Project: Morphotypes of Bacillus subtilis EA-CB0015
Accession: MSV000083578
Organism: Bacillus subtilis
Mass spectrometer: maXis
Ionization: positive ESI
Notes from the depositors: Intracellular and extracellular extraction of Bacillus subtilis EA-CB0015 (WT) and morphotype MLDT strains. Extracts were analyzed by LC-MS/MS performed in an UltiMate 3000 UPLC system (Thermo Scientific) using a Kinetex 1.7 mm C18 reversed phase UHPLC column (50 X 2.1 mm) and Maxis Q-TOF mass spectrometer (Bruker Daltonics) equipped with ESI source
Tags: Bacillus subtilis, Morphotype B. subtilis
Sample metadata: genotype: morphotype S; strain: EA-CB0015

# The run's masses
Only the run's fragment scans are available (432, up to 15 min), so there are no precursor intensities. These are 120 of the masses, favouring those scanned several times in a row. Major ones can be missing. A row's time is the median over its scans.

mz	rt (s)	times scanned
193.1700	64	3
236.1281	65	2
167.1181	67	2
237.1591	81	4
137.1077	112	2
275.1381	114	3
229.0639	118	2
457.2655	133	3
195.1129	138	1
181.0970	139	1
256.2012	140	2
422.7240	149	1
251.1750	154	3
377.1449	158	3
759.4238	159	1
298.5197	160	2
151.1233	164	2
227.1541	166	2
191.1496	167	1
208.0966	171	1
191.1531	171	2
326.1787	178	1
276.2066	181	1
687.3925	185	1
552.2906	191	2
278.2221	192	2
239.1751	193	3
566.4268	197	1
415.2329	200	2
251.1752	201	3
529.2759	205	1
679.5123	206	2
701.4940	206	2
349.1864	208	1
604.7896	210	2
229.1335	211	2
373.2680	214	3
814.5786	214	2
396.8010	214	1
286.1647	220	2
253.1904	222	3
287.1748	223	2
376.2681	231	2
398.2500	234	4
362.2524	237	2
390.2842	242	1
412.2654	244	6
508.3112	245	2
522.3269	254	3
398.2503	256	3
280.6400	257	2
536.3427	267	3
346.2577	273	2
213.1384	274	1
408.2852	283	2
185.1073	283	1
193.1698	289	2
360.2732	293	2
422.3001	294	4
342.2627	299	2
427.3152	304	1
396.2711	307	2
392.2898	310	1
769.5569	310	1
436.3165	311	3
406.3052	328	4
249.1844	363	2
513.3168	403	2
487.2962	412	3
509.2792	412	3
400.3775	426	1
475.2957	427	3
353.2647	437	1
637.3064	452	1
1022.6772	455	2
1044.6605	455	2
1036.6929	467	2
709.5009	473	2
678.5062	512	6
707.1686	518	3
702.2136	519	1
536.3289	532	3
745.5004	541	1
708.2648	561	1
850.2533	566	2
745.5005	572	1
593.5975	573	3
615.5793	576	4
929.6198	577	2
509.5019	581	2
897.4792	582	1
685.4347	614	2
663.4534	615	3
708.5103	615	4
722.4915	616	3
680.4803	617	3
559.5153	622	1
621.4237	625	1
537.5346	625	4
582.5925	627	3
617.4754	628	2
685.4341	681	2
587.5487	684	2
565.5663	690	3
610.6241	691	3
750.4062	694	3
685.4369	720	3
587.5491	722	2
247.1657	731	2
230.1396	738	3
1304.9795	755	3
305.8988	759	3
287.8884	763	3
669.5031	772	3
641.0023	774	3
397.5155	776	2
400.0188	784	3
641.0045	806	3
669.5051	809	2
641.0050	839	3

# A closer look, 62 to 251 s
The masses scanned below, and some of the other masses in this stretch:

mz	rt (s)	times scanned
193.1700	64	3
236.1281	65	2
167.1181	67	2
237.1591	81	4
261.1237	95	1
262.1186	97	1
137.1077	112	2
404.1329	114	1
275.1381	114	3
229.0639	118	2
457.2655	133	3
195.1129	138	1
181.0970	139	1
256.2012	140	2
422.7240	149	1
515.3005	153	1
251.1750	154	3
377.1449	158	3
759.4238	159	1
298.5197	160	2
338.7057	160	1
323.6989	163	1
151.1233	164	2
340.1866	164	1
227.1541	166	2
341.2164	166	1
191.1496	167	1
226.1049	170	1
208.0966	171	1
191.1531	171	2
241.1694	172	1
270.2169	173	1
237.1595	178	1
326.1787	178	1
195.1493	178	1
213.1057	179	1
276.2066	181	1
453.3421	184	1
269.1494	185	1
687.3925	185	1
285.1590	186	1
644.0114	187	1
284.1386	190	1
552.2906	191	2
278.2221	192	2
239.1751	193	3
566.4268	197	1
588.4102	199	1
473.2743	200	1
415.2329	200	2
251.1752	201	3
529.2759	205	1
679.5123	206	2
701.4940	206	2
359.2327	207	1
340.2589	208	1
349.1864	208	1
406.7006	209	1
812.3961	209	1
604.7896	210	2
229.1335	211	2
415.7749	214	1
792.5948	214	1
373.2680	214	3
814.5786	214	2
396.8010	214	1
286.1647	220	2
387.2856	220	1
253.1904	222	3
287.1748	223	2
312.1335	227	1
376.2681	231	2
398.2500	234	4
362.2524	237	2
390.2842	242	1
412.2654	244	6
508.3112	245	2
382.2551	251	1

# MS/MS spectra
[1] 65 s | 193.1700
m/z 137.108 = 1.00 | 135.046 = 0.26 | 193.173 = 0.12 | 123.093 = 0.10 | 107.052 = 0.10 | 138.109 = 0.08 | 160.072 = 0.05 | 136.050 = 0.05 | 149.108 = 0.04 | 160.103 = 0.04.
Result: Composition C12H21N2+; not identified further. Estimated probability 0.99.
Peak formulas, by exact mass:
193.173 C12H21N2+ (precursor)
149.108 C9H13N2+ (C3H8 lost)
137.108 C8H13N2+ (C4H8 lost)
123.093 C7H11N2+ (C5H10 lost)

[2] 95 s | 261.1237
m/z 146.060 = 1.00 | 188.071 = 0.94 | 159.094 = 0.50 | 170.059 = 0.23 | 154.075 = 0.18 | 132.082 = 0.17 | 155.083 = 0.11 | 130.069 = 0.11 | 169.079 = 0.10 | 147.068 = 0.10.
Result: [M+H]+ of C14H16N2O3; a weak lead is 3-(1H-indol-3-yl)-2-(propanoylamino)propanoic acid, CCC(=O)NC(Cc1c[nH]c2ccccc12)C(=O)O or something close to it. The candidate was generated in silico. Estimated probability 0.77. Likely class: Carboxylic acids and derivatives.
Peak formulas, by exact mass:
188.071 C11H10NO2+ (C3H7NO lost)
155.083 C7H11N2O2+
146.060 C9H8NO+
132.082 C9H10N+

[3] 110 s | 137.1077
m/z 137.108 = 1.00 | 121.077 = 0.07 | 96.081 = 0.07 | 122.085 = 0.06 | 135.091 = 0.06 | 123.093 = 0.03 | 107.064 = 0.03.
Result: Composition C8H13N2+; not identified further. Estimated probability 1.00. Likely class: Diazines.
Peak formulas, by exact mass:
137.108 C8H13N2+ (precursor)
123.093 C7H11N2+ (CH2 lost)
121.077 C7H9N2+ (CH4 lost)
96.081 C6H10N+ (C2H3N lost)

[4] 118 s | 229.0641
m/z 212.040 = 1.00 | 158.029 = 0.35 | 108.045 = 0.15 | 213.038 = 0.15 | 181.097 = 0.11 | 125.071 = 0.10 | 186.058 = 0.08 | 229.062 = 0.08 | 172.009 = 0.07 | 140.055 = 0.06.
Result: Likely formula C9H12N2O3S ([M+H]+, ion C9H13N2O3S+). Estimated probability 0.89.
Peak formulas, by exact mass:
212.040 C9H10NO3S+ (NH3 lost)
186.058 C8H12NO2S+ (HNCO lost)
181.097 C9H13N2O2+ (OS lost)
158.029 C6H8NO2S+ (C3H5NO lost)
125.071 C6H9N2O+
108.045 C6H6NO+

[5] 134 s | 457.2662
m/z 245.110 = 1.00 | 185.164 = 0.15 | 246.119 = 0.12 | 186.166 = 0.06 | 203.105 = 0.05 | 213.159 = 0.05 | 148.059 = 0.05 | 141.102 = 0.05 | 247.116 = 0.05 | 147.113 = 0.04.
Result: Likely formula C21H36N4O7 ([M+H]+, ion C21H37N4O7+). This scan alone may not settle the call. Estimated probability 0.81.
Peak formulas, by exact mass:
213.159 C11H21N2O2+
203.105 C8H15N2O4+
185.164 C10H21N2O+
147.113 C6H15N2O2+
141.102 C7H13N2O+

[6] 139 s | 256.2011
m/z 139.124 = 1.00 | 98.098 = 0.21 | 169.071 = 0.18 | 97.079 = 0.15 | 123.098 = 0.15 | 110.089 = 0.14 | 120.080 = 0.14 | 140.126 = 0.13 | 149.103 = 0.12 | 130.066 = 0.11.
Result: By mass alone: 139.124 C8H15N2+. Candidate ion formulas, none certain: C13H26N3O2+ 0.40.

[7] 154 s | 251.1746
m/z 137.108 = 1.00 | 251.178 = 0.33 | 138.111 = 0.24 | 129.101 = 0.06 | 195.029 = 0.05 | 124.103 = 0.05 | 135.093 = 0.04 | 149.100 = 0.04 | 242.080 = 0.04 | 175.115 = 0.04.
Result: Best ion formula, uncertain: C14H23N2O2+. Estimated probability 0.76.
Peak formulas, by exact mass:
251.178 C14H23N2O2+ (precursor)
137.108 C8H13N2+
135.093 C8H11N2+
129.101 C6H13N2O+

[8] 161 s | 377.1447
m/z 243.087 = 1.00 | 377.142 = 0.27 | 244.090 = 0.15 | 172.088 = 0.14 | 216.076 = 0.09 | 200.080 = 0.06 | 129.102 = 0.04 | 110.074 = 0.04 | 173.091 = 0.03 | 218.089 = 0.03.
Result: C17H20N4O6, seen as [M+H]+; assigned to Riboflavin, Cc1cc2nc3c(=O)[nH]c(=O)nc-3n(CC(O)C(O)C(O)CO)c2cc1C. Estimated probability 0.92. Likely class: Pteridines and derivatives.
Peak formulas, by exact mass:
377.142 C17H21N4O6+ (precursor)
216.076 C11H10N3O2+
172.088 C10H10N3+
Structure candidates for C17H20N4O6 [M+H]+, most likely first:
92% Riboflavin, Cc1cc2nc3c(=O)[nH]c(=O)nc-3n(CC(O)C(O)C(O)CO)c2cc1C
8% other

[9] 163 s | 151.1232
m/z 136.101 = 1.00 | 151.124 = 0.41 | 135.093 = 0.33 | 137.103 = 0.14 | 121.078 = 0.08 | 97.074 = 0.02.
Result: Likely formula C9H14N2 ([M+H]+, ion C9H15N2+). Estimated probability 0.99. Likely class: Diazines.
Peak formulas, by exact mass:
151.124 C9H15N2+ (precursor)
135.093 C8H11N2+ (CH4 lost)
Structure candidates for C9H14N2 [M+H]+, most likely first:
15% 2-ethyl-3,5,6-trimethylpyrazine, CCc1nc(C)c(C)nc1C
7% 3,5-diethyl-2-methylpyrazine, CCc1cnc(C)c(CC)n1
6% Diethylmethyl pyrazine, CCc1ncc(C)nc1CC
4% 2,5-diethyl-3-methylpyrazine, CCc1cnc(CC)c(C)n1
68% other

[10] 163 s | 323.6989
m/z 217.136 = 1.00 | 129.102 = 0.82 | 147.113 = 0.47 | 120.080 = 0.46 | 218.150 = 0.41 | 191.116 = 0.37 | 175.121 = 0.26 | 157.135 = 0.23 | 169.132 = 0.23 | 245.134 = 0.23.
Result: No annotation.

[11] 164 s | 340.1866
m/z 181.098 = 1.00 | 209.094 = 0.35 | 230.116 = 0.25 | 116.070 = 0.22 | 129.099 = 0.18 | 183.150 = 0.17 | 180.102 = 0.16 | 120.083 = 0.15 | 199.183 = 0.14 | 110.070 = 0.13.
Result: Best ion formula, uncertain: C16H26N3O5+. This scan alone may not settle the call. Estimated probability 0.81.
Peak formulas, by exact mass:
209.094 C10H13N2O3+
183.150 C10H19N2O+
181.098 C9H13N2O2+
180.102 C10H14NO2+
116.070 C5H10NO2+
110.070 C5H8N3+

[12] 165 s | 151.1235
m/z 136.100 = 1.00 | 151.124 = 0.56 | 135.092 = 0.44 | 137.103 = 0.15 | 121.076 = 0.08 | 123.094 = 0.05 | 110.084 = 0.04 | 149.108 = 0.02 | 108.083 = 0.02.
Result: Composition C9H15N2+; not identified further. Estimated probability 1.00.
Peak formulas, by exact mass:
151.124 C9H15N2+ (precursor)
135.092 C8H11N2+ (CH4 lost)
121.076 C7H9N2+ (C2H6 lost)

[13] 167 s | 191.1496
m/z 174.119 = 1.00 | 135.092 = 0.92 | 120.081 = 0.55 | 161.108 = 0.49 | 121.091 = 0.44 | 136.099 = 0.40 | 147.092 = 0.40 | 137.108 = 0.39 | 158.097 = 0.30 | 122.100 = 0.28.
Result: No confident match or formula.

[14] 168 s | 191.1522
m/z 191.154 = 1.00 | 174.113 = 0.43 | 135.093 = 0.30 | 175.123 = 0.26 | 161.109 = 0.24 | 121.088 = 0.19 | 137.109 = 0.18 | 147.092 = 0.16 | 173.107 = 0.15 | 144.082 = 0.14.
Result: Best ion formula, uncertain: C12H19N2+. This scan alone may not settle the call. Estimated probability 0.82.
Peak formulas, by exact mass:
191.154 C12H19N2+ (precursor)
175.123 C11H15N2+ (CH4 lost)
161.109 C10H13N2+ (C2H6 lost)
147.092 C9H11N2+ (C3H8 lost)
137.109 C8H13N2+ (C4H6 lost)
135.093 C8H11N2+ (C4H8 lost)

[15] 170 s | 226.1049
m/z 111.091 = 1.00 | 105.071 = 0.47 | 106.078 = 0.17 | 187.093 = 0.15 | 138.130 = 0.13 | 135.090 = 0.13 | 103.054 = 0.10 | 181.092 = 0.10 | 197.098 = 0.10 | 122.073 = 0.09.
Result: Unassigned.

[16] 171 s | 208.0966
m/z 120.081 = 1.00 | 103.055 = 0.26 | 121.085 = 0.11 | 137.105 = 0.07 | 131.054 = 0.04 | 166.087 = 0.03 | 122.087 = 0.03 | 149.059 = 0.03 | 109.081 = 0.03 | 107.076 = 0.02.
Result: Likely N-acetylphenylalanine, CC(=O)NC(Cc1ccccc1)C(=O)O (C11H13NO3, [M+H]+). Estimated probability 0.86.
Peak formulas, by exact mass:
120.081 C8H10N+ phenylalanine immonium
103.055 C8H7+
Structure candidates for C11H13NO3 [M+H]+, most likely first:
86% N-acetylphenylalanine, CC(=O)NC(Cc1ccccc1)C(=O)O
14% other

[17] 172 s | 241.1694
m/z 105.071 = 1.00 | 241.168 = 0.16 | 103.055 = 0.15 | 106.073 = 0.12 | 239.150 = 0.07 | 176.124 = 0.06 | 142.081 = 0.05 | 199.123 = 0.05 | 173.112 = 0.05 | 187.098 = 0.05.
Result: Likely formula C16H20N2 ([M+H]+, ion C16H21N2+). Estimated probability 0.91.
Peak formulas, by exact mass:
241.168 C16H21N2+ (precursor)
199.123 C13H15N2+ (C3H6 lost)
105.071 C8H9+
103.055 C8H7+

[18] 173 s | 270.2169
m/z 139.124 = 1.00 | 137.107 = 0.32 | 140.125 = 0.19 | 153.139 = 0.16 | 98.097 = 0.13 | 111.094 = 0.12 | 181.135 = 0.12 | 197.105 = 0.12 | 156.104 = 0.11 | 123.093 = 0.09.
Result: By mass alone: 153.139 C9H17N2+, 139.124 C8H15N2+, 123.093 C7H11N2+, 98.097 C6H12N+. Candidate ion formulas, none certain: C14H28N3O2+ 0.21.

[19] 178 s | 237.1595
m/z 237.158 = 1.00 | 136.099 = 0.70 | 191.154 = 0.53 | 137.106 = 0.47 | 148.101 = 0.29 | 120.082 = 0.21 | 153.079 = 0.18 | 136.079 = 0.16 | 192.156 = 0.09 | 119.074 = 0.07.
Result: Likely formula C13H20N2O2 ([M+H]+, ion C13H21N2O2+). Estimated probability 0.99.
Peak formulas, by exact mass:
237.158 C13H21N2O2+ (precursor)
191.154 C12H19N2+ (CH2O2 lost)
137.106 C8H13N2+
120.082 C8H10N+

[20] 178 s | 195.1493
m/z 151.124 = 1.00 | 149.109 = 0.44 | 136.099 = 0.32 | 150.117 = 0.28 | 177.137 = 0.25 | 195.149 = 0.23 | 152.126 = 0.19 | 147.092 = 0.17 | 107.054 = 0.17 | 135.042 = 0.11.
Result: Composition C11H19N2O+; not identified further. Estimated probability 0.99.
Peak formulas, by exact mass:
195.149 C11H19N2O+ (precursor)
151.124 C9H15N2+ (C2H4O lost)
149.109 C9H13N2+ (C2H6O lost)
147.092 C9H11N2+

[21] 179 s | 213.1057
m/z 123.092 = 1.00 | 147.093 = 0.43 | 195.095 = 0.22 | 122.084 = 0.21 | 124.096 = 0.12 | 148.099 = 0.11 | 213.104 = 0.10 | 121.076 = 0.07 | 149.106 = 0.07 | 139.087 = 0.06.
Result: Likely formula C10H16N2OS ([M+H]+, ion C10H17N2OS+). Estimated probability 0.97. Likely class: Diazines.
Peak formulas, by exact mass:
213.104 C10H17N2OS+ (precursor)
195.095 C10H15N2S+ (H2O lost)
149.106 C9H13N2+ (CH4OS lost)
147.093 C9H11N2+
139.087 C7H11N2O+ (C3H6S lost)
123.092 C7H11N2+ (C3H6OS lost)
121.076 C7H9N2+ (C3H8OS lost)

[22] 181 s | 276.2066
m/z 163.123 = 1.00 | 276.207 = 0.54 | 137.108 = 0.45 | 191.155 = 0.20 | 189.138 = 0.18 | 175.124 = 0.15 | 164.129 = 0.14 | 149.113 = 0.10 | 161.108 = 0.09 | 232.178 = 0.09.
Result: Best ion formula, uncertain: C16H26N3O+. Estimated probability 0.75.
Peak formulas, by exact mass:
276.207 C16H26N3O+ (precursor)
191.155 C12H19N2+ (C4H7NO lost)
189.138 C12H17N2+ (C4H9NO lost)
175.124 C11H15N2+
163.123 C10H15N2+
161.108 C10H13N2+
137.108 C8H13N2+

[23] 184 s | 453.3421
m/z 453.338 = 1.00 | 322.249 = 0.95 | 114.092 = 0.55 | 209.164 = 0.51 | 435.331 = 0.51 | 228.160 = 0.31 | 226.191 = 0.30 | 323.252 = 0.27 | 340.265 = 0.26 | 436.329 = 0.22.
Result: Neutral losses: H2O to 435.331. Candidate ion formulas, none certain: C24H45N4O4+ 0.30.

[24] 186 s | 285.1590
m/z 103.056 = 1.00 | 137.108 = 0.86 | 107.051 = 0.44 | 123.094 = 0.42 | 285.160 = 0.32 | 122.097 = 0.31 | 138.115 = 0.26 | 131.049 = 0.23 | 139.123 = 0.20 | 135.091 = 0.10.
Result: Likely formula C17H20N2O2 ([M+H]+, ion C17H21N2O2+). Estimated probability 0.89.
Peak formulas, by exact mass:
285.160 C17H21N2O2+ (precursor)
139.123 C8H15N2+
137.108 C8H13N2+
135.091 C8H11N2+
131.049 C9H7O+
122.097 C8H12N+
107.051 C7H7O+
103.056 C8H7+

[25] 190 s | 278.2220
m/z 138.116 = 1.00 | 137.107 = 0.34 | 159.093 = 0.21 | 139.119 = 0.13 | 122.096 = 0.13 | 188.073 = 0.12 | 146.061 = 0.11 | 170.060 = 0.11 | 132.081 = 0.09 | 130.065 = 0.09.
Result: By mass alone: 132.081 C9H10N+. Candidate ion formulas, none certain: C16H28N3O+ 0.24.

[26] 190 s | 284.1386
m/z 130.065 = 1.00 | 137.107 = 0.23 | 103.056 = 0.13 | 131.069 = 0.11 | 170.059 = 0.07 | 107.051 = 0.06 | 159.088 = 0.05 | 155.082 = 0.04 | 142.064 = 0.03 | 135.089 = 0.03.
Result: [M+H]+ of C16H17N3O2. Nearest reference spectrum cyclo(L-Trp-L-Pro), O=C1NC(Cc2c[nH]c3ccccc23)C(=O)N2CCCC12; the fit is partial, so an isomer is as likely.
Peak formulas, by exact mass:
170.059 C11H8NO+
155.082 C7H11N2O2+
130.065 C9H8N+
103.056 C8H7+

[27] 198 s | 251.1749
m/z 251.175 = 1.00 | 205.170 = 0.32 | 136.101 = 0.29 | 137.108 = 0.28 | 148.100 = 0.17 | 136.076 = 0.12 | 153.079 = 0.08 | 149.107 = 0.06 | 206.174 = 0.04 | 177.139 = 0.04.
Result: Likely formula C14H22N2O2 ([M+H]+, ion C14H23N2O2+). Estimated probability 0.98. Likely class: Carboxylic acids and derivatives.
Peak formulas, by exact mass:
251.175 C14H23N2O2+ (precursor)
205.170 C13H21N2+ (CH2O2 lost)
177.139 C11H17N2+ (C3H6O2 lost)
149.107 C9H13N2+
137.108 C8H13N2+
136.076 C8H10NO+

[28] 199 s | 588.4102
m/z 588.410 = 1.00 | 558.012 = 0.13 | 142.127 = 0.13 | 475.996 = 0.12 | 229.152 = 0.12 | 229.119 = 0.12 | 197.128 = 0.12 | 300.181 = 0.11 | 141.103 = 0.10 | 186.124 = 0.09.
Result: Likely formula C30H55N5O5 ([M+Na]+, ion C30H55N5NaO5+). Another ion of the same compound would help confirm this. Estimated probability 0.77.
Peak formulas, by exact mass:
588.410 C30H55N5NaO5+ (precursor)
229.152 C9H22N2NaO3+
186.124 C8H16N3O2+
141.103 C7H13N2O+

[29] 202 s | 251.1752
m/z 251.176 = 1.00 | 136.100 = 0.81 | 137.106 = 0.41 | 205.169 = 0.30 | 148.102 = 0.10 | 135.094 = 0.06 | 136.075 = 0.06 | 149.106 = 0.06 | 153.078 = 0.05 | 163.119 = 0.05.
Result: Likely formula C14H22N2O2 ([M+H]+, ion C14H23N2O2+). Estimated probability 0.97.
Peak formulas, by exact mass:
251.176 C14H23N2O2+ (precursor)
205.169 C13H21N2+ (CH2O2 lost)
137.106 C8H13N2+
136.075 C8H10NO+

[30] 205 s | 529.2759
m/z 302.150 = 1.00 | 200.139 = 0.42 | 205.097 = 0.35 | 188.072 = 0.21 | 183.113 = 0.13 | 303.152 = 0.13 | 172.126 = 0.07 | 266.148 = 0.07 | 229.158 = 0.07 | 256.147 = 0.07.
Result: Likely formula C26H36N6O6 ([M+H]+, ion C26H37N6O6+). Estimated probability 0.91.
Peak formulas, by exact mass:
302.150 C16H20N3O3+
229.158 C16H21O+
205.097 C11H13N2O2+
200.139 C9H18N3O2+
188.072 C11H10NO2+
183.113 C9H15N2O2+
Structure candidates for C26H36N6O6 [M+H]+, most likely first:
14% CCC(C)C(NC(=O)C(N)CC(N)=O)C(=O)N1CCCC1C(=O)NC(Cc1c[nH]c2ccccc12)C(=O)O (in silico)
4% CC(C)CC(NC(=O)C(N)CC(N)=O)C(=O)N1CCCC1C(=O)NC(Cc1c[nH]c2ccccc12)C(=O)O (in silico)
82% other

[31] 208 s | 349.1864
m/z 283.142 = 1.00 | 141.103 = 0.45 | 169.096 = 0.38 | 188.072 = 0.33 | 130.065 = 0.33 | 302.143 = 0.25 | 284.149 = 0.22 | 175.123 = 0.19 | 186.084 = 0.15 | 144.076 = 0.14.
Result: By mass alone: 144.076 C5H10N3O2+.

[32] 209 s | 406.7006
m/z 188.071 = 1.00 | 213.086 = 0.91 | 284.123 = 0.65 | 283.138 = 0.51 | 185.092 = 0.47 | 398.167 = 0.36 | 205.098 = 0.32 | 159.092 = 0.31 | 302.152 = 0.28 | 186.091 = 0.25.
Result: Unknown.

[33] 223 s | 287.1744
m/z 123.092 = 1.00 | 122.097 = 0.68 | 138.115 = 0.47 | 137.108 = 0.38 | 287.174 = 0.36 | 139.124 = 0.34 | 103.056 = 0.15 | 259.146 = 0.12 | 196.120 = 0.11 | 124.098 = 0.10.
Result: Likely formula C17H22N2O2 ([M+H]+, ion C17H23N2O2+). Estimated probability 0.84.
Peak formulas, by exact mass:
287.174 C17H23N2O2+ (precursor)
259.146 C15H19N2O2+ (C2H4 lost)
139.124 C8H15N2+
137.108 C8H13N2+
123.092 C7H11N2+
122.097 C8H12N+

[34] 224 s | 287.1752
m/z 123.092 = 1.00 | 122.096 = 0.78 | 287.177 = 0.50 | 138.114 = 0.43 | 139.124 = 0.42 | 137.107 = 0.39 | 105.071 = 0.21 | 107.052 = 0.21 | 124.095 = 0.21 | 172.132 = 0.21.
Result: Likely formula C17H22N2O2 ([M+H]+, ion C17H23N2O2+). Estimated probability 0.92. Likely class: Carboxylic acids and derivatives.
Peak formulas, by exact mass:
287.177 C17H23N2O2+ (precursor)
172.132 C9H18NO2+
139.124 C8H15N2+
137.107 C8H13N2+
123.092 C7H11N2+
122.096 C8H12N+
105.071 C8H9+

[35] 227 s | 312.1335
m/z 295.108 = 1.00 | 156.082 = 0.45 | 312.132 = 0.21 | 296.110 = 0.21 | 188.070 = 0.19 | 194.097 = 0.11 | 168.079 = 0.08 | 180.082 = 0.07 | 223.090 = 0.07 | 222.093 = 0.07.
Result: Composition C17H18N3O3+; not identified further. Estimated probability 0.99.
Peak formulas, by exact mass:
312.132 C17H18N3O3+ (precursor)
295.108 C17H15N2O3+ (NH3 lost)
222.093 C15H12NO+ (C2H6N2O2 lost)
194.097 C14H12N+
188.070 C11H10NO2+
180.082 C13H10N+
156.082 C11H10N+

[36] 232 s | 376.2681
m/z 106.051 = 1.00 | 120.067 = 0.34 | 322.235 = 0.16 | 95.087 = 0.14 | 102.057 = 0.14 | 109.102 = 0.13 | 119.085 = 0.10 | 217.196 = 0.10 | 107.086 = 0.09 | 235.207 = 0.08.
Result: Likely formula C19H37NO6 ([M+H]+, ion C19H38NO6+). Estimated probability 0.93.
Peak formulas, by exact mass:
235.207 C16H27O+
217.196 C16H25+
120.067 C4H10NO3+
119.085 C9H11+
109.102 C8H13+
107.086 C8H11+
106.051 C3H8NO3+
95.087 C7H11+

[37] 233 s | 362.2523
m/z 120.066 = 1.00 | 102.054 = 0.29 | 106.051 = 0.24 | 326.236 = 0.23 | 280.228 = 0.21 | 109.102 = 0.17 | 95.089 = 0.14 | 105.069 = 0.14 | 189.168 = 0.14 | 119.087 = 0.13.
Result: Composition C18H36NO6+; not identified further. Estimated probability 0.93.
Peak formulas, by exact mass:
326.236 C18H32NO4+ (2 H2O lost)
280.228 C17H30NO2+
120.066 C4H10NO3+
119.087 C9H11+
109.102 C8H13+
106.051 C3H8NO3+
105.069 C8H9+
102.054 C4H8NO2+
Structure candidates for C18H35NO6 [M+H]+, most likely first:
14% Broussonetine F, O=C(CCCCO)CCCCCCCC(O)C1NC(CO)C(O)C1O
4% Broussonetine E, O=C(CCCO)CCCCCCCCC(O)C1NC(CO)C(O)C1O
82% other

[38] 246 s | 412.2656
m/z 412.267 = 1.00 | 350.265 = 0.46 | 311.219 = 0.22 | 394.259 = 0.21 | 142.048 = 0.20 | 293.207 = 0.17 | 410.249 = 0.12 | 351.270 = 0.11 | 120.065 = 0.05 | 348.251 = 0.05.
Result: Likely formula C20H39NO6 ([M+Na]+, ion C20H39NNaO6+). Another ion of the same compound would help confirm this. Estimated probability 0.76.
Peak formulas, by exact mass:
412.267 C20H39NNaO6+ (precursor)
394.259 C20H37NNaO5+ (H2O lost)
350.265 C19H37NNaO3+ (CH2O3 lost)
348.251 C19H35NNaO3+ (CH2O2 + H2O lost)
311.219 C16H32NaO4+
293.207 C16H30NaO3+
142.048 C4H9NNaO3+
120.065 C4H10NO3+

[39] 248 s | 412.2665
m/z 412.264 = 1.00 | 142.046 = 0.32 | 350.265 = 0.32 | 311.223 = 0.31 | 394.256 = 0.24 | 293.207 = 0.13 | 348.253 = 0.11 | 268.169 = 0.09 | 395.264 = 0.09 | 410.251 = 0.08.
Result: Best ion formula, uncertain: C20H39NNaO6+. Another ion of the same compound would help confirm this. Estimated probability 0.53.
Peak formulas, by exact mass:
412.264 C20H39NNaO6+ (precursor)
394.256 C20H37NNaO5+ (H2O lost)
350.265 C19H37NNaO3+ (CH2O3 lost)
348.253 C19H35NNaO3+ (CH2O2 + H2O lost)
142.046 C4H9NNaO3+

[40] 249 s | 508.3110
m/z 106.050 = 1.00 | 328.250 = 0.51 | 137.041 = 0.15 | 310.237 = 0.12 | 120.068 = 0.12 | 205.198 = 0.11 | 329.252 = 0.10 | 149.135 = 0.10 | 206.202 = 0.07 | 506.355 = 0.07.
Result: Best ion formula, uncertain: C24H46NO10+. This scan alone may not settle the call. Estimated probability 0.83.
Peak formulas, by exact mass:
328.250 C18H34NO4+
310.237 C18H32NO3+
106.050 C3H8NO3+
Structure candidates for C24H45NO10 [M+H]+, most likely first:
14% Broussonetine A, O=C(CCCO)CCCCCCCCCC1NC(CO)C(O)C1OC1OC(CO)C(O)C(O)C1O
13% Broussonetine B, O=C(CCCCO)CCCCCCCCC1NC(CO)C(O)C1OC1OC(CO)C(O)C(O)C1O
3% O=C(O)CC(CCCCCCCCCC1CCC(O)C(CO)N1)OC1OC(CO)C(O)C(O)C1O
70% other

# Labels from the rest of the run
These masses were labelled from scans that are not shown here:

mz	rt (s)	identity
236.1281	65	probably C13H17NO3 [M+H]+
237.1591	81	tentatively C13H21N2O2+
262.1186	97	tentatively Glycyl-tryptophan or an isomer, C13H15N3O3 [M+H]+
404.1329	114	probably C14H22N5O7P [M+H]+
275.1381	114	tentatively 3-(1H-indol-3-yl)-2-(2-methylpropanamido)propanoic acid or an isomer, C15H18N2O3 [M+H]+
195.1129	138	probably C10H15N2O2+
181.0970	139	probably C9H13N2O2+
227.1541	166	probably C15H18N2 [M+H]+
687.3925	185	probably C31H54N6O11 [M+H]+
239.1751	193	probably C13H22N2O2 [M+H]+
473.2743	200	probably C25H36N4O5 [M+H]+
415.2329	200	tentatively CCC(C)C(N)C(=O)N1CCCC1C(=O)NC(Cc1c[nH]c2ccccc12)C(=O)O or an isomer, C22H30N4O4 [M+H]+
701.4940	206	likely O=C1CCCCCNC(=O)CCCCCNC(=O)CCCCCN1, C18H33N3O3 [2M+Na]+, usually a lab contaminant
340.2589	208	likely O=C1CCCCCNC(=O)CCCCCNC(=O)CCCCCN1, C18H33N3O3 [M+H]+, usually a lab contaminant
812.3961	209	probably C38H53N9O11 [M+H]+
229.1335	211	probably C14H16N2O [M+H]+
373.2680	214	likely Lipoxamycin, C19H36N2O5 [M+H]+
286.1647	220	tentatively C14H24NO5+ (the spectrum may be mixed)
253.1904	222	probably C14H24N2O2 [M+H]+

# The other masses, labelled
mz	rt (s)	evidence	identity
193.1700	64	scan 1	C12H21N2+
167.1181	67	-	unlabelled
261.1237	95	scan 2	tentatively 3-(1H-indol-3-yl)-2-(propanoylamino)propanoic acid or an isomer, C14H16N2O3 [M+H]+
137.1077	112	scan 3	C8H13N2+
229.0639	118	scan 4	probably C9H12N2O3S [M+H]+
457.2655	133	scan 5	probably C21H36N4O7 [M+H]+
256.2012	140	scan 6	unlabelled
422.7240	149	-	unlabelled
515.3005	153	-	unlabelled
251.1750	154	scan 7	tentatively C14H23N2O2+
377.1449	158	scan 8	Riboflavin, C17H20N4O6 [M+H]+
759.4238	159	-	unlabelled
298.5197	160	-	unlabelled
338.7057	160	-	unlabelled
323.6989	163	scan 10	unlabelled
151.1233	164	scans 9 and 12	probably C9H14N2 [M+H]+
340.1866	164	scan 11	tentatively C16H26N3O5+
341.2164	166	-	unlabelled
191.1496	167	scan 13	unlabelled
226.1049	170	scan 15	unlabelled
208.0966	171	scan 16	likely N-acetylphenylalanine, C11H13NO3 [M+H]+
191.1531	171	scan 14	tentatively C12H19N2+
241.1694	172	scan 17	probably C16H20N2 [M+H]+
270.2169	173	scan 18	unlabelled
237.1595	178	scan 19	probably C13H20N2O2 [M+H]+
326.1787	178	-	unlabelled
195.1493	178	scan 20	C11H19N2O+
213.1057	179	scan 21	probably C10H16N2OS [M+H]+
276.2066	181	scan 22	tentatively C16H26N3O+
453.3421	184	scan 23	unlabelled
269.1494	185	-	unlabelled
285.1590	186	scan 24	probably C17H20N2O2 [M+H]+
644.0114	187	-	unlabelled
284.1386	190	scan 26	tentatively cyclo(L-Trp-L-Pro) or an isomer, C16H17N3O2 [M+H]+
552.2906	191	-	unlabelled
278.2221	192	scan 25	unlabelled
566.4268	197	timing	probably [M+H]+ of the molecule that gives 588.4102 (C30H55N5O5)
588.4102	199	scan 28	probably C30H55N5O5 [M+Na]+
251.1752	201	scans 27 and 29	probably C14H22N2O2 [M+H]+
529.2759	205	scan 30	probably C26H36N6O6 [M+H]+
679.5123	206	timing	probably [2M+H]+ of the molecule that gives 701.4940 (likely O=C1CCCCCNC(=O)CCCCCNC(=O)CCCCCN1), usually a lab contaminant
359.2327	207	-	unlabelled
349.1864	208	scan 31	unlabelled
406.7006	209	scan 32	unlabelled
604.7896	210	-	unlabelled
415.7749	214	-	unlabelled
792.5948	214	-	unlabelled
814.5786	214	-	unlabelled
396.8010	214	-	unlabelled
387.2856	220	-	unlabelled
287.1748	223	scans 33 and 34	probably C17H22N2O2 [M+H]+
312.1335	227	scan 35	C17H18N3O3+
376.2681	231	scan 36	probably C19H37NO6 [M+H]+
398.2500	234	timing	probably [M+Na]+ of the molecule that gives 376.2681 (C19H37NO6)
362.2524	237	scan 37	C18H36NO6+
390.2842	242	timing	probably [M+H]+ of the molecule that gives 412.2654 (C20H39NO6)
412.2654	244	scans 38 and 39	probably C20H39NO6 [M+Na]+
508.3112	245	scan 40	tentatively C24H46NO10+
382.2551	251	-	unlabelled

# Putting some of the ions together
- At 199 s, 2 masses probably come from one molecule, C30H55N5O5: 588.4102 [M+Na]+ and 566.4268 [M+H]+.
- At 206 s, 2 masses probably come from one molecule, likely O=C1CCCCCNC(=O)CCCCCNC(=O)CCCCCN1 (C18H33N3O3), usually a lab contaminant: 701.4940 [2M+Na]+ and 679.5123 [2M+H]+.
- At 231 s, 2 masses probably come from one molecule, C19H37NO6: 376.2681 [M+H]+ and 398.2500 [M+Na]+.
- At 244 s, 2 masses probably come from one molecule, C20H39NO6: 412.2654 [M+Na]+ and 390.2842 [M+H]+.